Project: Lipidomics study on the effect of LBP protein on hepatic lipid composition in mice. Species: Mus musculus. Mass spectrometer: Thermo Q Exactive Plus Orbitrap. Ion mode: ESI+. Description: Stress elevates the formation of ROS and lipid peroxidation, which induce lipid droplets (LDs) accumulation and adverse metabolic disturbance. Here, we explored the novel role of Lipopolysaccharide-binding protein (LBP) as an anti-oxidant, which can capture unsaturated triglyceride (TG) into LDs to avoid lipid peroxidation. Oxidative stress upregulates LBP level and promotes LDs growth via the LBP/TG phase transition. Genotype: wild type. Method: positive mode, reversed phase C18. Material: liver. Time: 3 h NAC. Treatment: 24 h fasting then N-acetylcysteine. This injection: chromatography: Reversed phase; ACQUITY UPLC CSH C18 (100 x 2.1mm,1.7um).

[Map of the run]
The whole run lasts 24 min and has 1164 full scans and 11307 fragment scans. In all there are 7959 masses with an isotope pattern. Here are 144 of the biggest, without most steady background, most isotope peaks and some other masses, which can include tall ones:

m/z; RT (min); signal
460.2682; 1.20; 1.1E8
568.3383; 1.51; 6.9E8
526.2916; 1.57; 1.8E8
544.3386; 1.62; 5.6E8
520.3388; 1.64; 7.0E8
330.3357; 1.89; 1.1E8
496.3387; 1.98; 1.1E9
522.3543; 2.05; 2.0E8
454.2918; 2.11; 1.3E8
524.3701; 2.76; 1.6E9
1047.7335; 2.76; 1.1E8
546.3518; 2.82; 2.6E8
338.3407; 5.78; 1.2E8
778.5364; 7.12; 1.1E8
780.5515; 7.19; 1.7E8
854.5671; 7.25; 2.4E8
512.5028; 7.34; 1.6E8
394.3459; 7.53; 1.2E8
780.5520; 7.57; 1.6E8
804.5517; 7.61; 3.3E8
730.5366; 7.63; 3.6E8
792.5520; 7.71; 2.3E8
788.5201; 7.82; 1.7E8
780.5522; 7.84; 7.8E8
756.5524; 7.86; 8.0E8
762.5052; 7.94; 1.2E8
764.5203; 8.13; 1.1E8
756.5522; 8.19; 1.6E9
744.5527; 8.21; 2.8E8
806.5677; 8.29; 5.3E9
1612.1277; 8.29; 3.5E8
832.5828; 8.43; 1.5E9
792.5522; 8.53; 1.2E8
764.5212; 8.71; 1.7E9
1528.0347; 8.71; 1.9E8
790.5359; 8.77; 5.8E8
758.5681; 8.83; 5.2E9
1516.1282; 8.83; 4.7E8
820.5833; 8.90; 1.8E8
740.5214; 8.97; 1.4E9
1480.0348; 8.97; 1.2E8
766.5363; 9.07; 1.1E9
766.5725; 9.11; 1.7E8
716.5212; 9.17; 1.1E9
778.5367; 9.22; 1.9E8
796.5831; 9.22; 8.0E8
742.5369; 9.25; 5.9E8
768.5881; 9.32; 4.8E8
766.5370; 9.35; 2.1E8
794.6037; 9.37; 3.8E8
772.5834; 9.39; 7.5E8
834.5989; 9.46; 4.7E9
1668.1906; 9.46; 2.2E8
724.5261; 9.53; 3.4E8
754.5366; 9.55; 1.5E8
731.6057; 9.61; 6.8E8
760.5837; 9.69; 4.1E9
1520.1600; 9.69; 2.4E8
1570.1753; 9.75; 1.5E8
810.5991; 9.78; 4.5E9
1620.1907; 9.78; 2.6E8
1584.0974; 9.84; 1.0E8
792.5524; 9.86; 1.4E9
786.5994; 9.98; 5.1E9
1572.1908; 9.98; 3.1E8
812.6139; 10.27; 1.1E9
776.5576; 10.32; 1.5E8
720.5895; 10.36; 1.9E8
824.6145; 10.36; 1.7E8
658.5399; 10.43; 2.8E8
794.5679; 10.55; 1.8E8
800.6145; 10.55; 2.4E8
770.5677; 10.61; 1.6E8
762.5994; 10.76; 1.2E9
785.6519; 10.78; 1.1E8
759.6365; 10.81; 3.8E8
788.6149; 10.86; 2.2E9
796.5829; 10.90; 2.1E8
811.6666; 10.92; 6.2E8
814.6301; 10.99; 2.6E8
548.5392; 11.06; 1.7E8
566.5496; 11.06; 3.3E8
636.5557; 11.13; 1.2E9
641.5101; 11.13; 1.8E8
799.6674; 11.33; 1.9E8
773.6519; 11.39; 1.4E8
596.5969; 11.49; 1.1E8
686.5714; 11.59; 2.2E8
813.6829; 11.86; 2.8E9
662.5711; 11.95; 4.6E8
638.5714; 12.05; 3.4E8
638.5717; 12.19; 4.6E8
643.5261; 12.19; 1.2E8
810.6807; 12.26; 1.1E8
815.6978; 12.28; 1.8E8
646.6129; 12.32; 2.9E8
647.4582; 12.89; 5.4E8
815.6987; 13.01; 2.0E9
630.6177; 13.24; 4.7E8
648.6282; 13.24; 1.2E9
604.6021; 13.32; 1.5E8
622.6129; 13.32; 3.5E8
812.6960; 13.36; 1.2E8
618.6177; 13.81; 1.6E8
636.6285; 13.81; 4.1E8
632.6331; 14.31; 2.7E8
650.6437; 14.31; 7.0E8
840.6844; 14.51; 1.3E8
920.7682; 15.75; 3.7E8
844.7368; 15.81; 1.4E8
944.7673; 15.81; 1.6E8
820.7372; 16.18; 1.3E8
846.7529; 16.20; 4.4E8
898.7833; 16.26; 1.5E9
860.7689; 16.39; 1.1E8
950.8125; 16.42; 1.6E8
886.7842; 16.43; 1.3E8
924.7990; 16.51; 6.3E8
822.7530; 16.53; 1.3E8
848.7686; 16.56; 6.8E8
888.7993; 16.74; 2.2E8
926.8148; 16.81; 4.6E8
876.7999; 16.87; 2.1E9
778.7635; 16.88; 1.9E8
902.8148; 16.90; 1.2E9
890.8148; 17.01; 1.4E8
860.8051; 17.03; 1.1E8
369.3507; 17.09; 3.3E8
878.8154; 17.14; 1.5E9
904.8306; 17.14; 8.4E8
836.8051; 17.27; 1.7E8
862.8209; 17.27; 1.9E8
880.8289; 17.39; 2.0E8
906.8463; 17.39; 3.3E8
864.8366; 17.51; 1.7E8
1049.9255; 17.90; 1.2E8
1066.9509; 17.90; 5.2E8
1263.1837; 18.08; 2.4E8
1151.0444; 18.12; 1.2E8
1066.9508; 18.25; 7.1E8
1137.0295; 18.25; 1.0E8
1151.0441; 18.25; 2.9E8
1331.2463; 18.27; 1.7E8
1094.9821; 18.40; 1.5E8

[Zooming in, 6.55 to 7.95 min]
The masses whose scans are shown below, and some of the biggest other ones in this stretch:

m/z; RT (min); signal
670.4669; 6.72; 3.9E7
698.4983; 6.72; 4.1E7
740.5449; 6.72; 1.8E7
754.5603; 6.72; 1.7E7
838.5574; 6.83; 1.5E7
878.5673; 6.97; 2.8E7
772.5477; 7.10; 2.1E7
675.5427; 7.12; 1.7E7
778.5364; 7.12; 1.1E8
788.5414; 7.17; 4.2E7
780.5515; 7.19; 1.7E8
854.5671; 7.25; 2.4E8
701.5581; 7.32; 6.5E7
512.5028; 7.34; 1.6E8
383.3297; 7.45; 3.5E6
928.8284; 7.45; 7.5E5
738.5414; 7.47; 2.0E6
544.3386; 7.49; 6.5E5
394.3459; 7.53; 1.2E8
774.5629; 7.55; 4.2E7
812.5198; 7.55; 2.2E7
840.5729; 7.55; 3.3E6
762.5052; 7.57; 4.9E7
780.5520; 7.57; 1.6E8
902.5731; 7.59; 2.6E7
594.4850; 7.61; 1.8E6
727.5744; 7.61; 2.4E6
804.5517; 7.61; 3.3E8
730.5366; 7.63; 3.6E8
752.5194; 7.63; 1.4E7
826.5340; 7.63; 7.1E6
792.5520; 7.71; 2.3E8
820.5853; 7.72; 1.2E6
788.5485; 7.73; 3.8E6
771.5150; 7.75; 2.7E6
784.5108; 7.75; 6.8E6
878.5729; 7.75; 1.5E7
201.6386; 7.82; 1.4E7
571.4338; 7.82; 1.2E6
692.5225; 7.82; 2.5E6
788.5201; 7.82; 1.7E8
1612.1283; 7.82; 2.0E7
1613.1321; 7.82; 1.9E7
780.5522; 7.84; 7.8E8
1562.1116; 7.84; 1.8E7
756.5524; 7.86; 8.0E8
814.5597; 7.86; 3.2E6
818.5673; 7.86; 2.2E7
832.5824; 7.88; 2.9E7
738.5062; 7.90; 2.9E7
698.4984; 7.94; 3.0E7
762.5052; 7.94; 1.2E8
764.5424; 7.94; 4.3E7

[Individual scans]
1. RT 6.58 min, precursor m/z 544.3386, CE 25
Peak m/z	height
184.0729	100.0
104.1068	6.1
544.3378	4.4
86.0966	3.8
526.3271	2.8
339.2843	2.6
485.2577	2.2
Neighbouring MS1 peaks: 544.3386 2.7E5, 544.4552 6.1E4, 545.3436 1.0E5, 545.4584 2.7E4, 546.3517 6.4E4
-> Fragments are those of a lysophosphatidylcholine. Mass fits LPC 20:4, C28H50NO7P, as [M+H]+. The chain is known only by its carbons and double bonds.
Peaks: 544.3378 = C28H51NO7P+ precursor; 184.0729 = C5H15NO4P+; 104.1068 = C5H14NO+

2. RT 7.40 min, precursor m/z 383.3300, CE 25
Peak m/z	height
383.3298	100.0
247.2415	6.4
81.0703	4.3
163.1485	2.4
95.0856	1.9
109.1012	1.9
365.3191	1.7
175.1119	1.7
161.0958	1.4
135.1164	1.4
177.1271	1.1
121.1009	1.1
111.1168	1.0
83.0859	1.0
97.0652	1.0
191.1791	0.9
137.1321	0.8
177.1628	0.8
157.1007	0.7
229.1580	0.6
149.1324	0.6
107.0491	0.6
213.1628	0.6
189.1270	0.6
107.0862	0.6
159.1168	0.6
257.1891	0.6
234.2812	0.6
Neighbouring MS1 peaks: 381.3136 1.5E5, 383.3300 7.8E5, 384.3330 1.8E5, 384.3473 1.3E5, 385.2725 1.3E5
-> C27H42O, [M+H]+: Cholest-4,6-Dien-3-One or an isomer (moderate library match). CC(C)CCCC(C)C1CCC2C3C=CC4=CC(=O)CCC4(C)C3CCC12C Could also be CC(C)CCCC(C)C1CCC2C3=CC=C4CC(=O)CCC4(C)C3CCC21C. Class: Lipids and lipid-like molecules > Steroids and steroid derivatives.
Peaks: 383.3298 = C27H43O+ precursor; 247.2415 = C18H31+ loss of C9H12O; 191.1791 = C14H23+ loss of C13H20O; 175.1119 = C12H15O+; 163.1485 = C12H19+; 161.0958 = C11H13O+; 149.1324 = C11H17+; 137.1321 = C10H17+; 135.1164 = C10H15+; 121.1009 = C9H13+; 109.1012 = C8H13+; 107.0862 = C8H11+; 97.0652 = C6H9O+; 95.0856 = C7H11+; 83.0859 = C6H11+; 81.0703 = C6H9+

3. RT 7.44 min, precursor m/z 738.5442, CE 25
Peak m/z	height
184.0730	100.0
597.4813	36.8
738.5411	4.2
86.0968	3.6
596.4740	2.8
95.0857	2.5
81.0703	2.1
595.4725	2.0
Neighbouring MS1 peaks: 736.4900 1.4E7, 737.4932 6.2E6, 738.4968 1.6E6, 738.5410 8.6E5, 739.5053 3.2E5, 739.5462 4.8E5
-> Likely formula C42H76NO7P ([M+H]+, ion C42H77NO7P+). Estimated probability 0.93. Likely class: Glycerophospholipids.
Peaks: 738.5411 = C42H77NO7P+ precursor; 184.0730 = C5H15NO4P+

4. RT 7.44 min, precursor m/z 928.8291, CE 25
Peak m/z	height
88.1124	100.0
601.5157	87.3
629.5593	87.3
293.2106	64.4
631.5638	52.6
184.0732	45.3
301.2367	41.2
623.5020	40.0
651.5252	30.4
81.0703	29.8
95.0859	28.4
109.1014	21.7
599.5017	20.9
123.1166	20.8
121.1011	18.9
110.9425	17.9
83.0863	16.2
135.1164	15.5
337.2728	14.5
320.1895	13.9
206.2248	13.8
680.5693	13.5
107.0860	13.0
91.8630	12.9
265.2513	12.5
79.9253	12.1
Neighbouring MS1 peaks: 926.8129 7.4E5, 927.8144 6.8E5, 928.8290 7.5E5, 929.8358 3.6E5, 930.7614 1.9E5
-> Formula only (level 4): ion C59H110NO6+; adduct uncertain.
Peaks: 599.5017 = C39H67O4+; 337.2728 = C21H37O3+; 301.2367 = C17H33O4+; 293.2106 = C18H29O3+; 135.1164 = C10H15+; 123.1166 = C9H15+; 121.1011 = C9H13+; 109.1014 = C8H13+; 107.0860 = C8H11+; 95.0859 = C7H11+; 88.1124 = C5H14N+; 83.0863 = C6H11+; 81.0703 = C6H9+

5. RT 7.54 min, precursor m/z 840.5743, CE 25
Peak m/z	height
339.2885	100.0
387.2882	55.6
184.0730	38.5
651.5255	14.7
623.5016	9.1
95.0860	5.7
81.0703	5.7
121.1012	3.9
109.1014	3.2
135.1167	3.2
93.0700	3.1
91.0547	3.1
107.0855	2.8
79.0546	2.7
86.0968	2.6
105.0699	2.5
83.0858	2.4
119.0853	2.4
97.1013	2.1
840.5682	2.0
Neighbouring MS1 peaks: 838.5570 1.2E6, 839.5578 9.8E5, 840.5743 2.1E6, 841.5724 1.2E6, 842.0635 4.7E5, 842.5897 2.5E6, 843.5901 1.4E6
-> Lipid PS 40:4 (C46H82NO10P, [M+H]+); chains and positions are not fixed. Estimated probability 0.96.
Peaks: 840.5682 = C46H83NO10P+ precursor; 339.2885 = C21H39O3+; 184.0730 = C5H15NO4P+; 95.0860 = C7H11+; 81.0703 = C6H9+

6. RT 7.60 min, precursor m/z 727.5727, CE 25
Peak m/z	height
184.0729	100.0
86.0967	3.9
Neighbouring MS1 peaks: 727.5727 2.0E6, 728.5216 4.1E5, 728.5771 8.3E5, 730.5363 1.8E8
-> Likely formula C41H79N2O6P ([M+H]+, ion C41H80N2O6P+). Estimated probability 0.98. Likely class: Sphingolipids.
Peaks: 184.0729 = C5H15NO4P+

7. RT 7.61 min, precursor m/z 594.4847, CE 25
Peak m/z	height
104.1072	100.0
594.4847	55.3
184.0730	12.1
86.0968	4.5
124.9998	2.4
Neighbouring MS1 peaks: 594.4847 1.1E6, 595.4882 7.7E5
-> Ion formula C32H69NO6P+; adduct and structure open. Estimated probability 1.00. Likely class: Glycerophospholipids.
Peaks: 594.4847 = C32H69NO6P+ precursor; 184.0730 = C5H15NO4P+; 104.1072 = C5H14NO+; 86.0968 = C5H12N+

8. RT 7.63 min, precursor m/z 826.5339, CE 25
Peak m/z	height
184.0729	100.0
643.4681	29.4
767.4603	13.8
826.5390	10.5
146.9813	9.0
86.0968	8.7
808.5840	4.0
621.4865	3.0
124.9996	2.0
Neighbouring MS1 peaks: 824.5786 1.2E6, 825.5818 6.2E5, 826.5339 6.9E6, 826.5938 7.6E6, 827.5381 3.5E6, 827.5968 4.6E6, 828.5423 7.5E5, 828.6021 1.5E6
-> Ion formula C46H78NNaO8P+; adduct and structure open. Estimated probability 0.97. Likely class: Glycerophospholipids. This scan alone may not settle the call. The spectrum may be mixed.
Peaks: 826.5390 = C46H78NNaO8P+ precursor; 767.4603 = C43H69NaO8P+ loss of C3H9N; 146.9813 = C2H5NaO4P+; 86.0968 = C5H12N+

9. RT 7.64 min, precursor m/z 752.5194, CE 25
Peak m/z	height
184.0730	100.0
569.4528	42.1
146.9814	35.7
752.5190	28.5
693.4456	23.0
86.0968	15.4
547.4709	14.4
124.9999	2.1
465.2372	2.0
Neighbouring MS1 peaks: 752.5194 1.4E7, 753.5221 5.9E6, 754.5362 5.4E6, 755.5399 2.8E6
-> Ion formula C40H76NNaO8P+; adduct and structure open. Estimated probability 0.98. Likely class: Glycerophospholipids.
Peaks: 752.5190 = C40H76NNaO8P+ precursor; 693.4456 = C37H67NaO8P+ loss of C3H9N; 146.9814 = C2H5NaO4P+; 86.0968 = C5H12N+

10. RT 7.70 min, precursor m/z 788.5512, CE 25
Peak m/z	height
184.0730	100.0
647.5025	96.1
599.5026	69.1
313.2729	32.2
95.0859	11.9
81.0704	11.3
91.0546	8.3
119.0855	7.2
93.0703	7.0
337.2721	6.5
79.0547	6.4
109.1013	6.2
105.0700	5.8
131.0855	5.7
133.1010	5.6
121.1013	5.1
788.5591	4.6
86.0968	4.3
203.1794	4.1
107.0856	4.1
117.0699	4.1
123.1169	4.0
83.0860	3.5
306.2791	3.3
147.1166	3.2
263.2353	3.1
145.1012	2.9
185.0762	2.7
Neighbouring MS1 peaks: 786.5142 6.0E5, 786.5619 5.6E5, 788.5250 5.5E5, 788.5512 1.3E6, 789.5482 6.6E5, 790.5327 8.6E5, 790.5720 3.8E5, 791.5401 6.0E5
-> Small ions: 133.1010 C10H13+, 131.0855 C10H11+, 121.1013 C9H13+, 119.0855 C9H11+, 109.1013 C8H13+, 105.0700 C8H9+, 95.0859 C7H11+, 93.0703 C7H9+, 91.0546 C7H7+, 81.0704 C6H9+, 79.0547 C6H7+.

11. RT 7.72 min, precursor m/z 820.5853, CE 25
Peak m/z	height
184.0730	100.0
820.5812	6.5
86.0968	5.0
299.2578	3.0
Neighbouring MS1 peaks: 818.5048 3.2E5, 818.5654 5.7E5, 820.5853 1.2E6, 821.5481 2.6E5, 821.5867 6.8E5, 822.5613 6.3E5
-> Ion formula C47H83NO8P+; adduct and structure open. Estimated probability 0.99. Likely class: Glycerophospholipids.
Peaks: 820.5812 = C47H83NO8P+ precursor; 184.0730 = C5H15NO4P+; 86.0968 = C5H12N+

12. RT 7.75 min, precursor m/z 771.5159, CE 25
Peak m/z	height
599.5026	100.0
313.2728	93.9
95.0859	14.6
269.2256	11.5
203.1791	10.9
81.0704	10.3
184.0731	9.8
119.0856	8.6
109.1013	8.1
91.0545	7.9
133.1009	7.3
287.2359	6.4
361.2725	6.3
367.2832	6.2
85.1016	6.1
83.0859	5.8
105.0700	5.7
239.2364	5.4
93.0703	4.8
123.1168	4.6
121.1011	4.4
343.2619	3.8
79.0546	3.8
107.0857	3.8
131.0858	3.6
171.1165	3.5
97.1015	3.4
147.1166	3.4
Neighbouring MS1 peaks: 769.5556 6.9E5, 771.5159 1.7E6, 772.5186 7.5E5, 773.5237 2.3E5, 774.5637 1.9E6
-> Likely formula C42H75O10P ([M+H]+, ion C42H76O10P+). Estimated probability 0.92. Likely class: Glycerophospholipids.
Peaks: 599.5026 = C39H67O4+ loss of C3H9O6P; 239.2364 = C16H31O+; 203.1791 = C15H23+; 133.1009 = C10H13+; 123.1168 = C9H15+; 121.1011 = C9H13+; 119.0856 = C9H11+; 109.1013 = C8H13+; 105.0700 = C8H9+; 95.0859 = C7H11+; 93.0703 = C7H9+; 91.0545 = C7H7+; 85.1016 = C6H13+; 83.0859 = C6H11+; 81.0704 = C6H9+

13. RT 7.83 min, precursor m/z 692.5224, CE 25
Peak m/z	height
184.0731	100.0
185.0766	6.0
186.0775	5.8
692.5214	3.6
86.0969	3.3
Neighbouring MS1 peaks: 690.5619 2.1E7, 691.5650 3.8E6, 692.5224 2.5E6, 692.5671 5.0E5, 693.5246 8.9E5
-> Fragments are those of a phosphatidylcholine. Mass fits PC 29:0, C37H74NO8P, as [M+H]+.
Peaks: 692.5214 = C37H75NO8P+ precursor; 184.0731 = C5H15NO4P+

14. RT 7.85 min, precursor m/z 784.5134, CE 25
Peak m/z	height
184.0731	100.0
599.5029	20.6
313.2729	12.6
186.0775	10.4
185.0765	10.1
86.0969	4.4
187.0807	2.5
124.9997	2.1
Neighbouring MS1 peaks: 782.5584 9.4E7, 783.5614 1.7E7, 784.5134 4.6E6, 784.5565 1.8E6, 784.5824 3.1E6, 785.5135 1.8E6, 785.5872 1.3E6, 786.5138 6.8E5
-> Lipid PS 36:4 (C42H74NO10P, [M+H]+); chains and positions are not fixed. Estimated probability 0.93.
Peaks: 599.5029 = C39H67O4+ loss of C3H8NO6P; 313.2729 = C19H37O3+; 184.0731 = C5H15NO4P+; 86.0969 = C5H12N+

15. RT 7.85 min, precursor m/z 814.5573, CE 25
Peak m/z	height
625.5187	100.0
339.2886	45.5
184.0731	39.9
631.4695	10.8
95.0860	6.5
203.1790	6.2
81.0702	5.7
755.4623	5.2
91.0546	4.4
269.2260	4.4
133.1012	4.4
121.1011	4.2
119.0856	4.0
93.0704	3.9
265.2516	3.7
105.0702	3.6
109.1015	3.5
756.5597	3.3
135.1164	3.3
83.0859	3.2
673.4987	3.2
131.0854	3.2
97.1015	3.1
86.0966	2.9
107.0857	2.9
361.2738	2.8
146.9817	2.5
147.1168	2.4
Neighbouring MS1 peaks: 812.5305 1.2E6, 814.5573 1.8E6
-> Ion formula C44H81NO10P+; adduct and structure open. Estimated probability 0.94. Likely class: Glycerophospholipids.
Peaks: 631.4695 = C35H68O7P+ loss of C9H13NO3; 339.2886 = C21H39O3+; 269.2260 = C20H29+; 203.1790 = C15H23+; 184.0731 = C5H15NO4P+; 133.1012 = C10H13+; 121.1011 = C9H13+; 119.0856 = C9H11+; 95.0860 = C7H11+; 91.0546 = C7H7+; 81.0702 = C6H9+

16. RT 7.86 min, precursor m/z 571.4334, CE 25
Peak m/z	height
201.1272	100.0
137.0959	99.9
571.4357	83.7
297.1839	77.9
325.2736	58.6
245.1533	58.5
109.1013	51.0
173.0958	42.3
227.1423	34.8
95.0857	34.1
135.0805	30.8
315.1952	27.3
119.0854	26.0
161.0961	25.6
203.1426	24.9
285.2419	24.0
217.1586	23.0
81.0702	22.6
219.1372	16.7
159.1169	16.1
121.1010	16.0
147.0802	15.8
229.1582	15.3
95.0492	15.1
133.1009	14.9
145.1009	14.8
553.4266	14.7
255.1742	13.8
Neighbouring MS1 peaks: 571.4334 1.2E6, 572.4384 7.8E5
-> Precursor loses H2O to 553.4266. Small ions: 159.1169 C12H15+, 145.1009 C11H13+, 133.1009 C10H13+, 121.1010 C9H13+, 119.0854 C9H11+, 109.1013 C8H13+, 95.0857 C7H11+, 95.0492 C6H7O+, 81.0702 C6H9+.

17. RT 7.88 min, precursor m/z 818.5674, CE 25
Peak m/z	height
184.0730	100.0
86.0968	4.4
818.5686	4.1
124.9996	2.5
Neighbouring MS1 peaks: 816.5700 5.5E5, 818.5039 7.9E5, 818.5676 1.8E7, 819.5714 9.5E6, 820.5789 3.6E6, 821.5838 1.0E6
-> Likely formula C47H80NO8P ([M+H]+, ion C47H81NO8P+). Estimated probability 0.94. Likely class: Glycerophospholipids.
Peaks: 818.5686 = C47H81NO8P+ precursor; 184.0730 = C5H15NO4P+; 86.0968 = C5H12N+

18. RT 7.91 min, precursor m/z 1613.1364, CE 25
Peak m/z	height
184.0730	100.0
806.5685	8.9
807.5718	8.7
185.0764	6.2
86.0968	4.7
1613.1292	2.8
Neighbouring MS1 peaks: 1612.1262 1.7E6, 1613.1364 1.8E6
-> A weak lead: PC 36:4;O, C44H80NO9P, [2M+NH4]+. This ion alone may not settle the call. Estimated probability 0.65.
Peaks: 86.0968 = C5H12N+

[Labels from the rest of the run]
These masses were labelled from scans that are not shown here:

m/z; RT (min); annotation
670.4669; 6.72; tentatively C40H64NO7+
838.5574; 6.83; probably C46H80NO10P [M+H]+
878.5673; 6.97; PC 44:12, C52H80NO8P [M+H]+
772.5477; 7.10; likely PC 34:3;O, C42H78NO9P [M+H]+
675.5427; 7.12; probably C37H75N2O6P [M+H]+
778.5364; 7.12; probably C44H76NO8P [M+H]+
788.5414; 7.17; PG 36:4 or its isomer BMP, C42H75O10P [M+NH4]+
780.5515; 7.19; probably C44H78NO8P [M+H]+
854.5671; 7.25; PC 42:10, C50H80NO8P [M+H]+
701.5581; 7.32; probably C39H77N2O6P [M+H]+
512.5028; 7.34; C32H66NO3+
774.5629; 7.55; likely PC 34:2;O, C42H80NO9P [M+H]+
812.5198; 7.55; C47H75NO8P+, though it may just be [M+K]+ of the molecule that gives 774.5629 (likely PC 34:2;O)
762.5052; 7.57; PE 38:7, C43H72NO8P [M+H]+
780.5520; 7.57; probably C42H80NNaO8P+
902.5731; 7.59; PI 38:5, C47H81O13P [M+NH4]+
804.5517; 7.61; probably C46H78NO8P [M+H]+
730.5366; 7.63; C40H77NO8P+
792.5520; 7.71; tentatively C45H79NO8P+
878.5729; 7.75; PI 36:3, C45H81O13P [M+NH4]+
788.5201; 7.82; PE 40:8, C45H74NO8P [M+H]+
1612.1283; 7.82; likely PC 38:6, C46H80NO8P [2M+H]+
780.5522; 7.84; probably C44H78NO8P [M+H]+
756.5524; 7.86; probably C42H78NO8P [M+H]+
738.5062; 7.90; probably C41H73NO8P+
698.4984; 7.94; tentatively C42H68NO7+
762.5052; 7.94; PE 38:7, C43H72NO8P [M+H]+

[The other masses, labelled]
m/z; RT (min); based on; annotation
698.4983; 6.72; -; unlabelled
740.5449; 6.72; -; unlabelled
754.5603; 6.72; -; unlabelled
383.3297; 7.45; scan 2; tentatively Cholest-4,6-Dien-3-One or an isomer, C27H42O [M+H]+
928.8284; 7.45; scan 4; C59H110NO6+
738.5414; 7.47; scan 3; probably C42H76NO7P [M+H]+
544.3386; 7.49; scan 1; LPC 20:4, C28H50NO7P [M+H]+
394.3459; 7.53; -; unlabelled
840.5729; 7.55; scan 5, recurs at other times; PS 40:4, C46H82NO10P [M+H]+ (perhaps background, or a peak's tail)
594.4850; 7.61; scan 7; C32H69NO6P+
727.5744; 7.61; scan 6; probably C41H79N2O6P [M+H]+
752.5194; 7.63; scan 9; C40H76NNaO8P+
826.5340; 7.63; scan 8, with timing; probably [M+Na]+ of the molecule that gives 804.5517 (C46H78NO8P)
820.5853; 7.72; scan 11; C47H83NO8P+
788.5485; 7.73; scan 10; unlabelled
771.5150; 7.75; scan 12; probably C42H75O10P [M+H]+
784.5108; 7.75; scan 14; PS 36:4, C42H74NO10P [M+H]+
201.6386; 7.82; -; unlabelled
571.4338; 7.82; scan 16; unlabelled
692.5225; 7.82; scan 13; PC 29:0, C37H74NO8P [M+H]+
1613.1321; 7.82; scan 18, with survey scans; probably an isotope peak of 1612.1283, and not the ion that its scan alone suggests
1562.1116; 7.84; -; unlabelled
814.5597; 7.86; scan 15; C44H81NO10P+
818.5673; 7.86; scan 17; probably C47H80NO8P [M+H]+
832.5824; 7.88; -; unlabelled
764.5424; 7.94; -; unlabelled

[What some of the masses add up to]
- At 7.61 min, 2 masses probably come from one molecule, C46H78NO8P: 804.5517 [M+H]+ and 826.5340 [M+Na]+.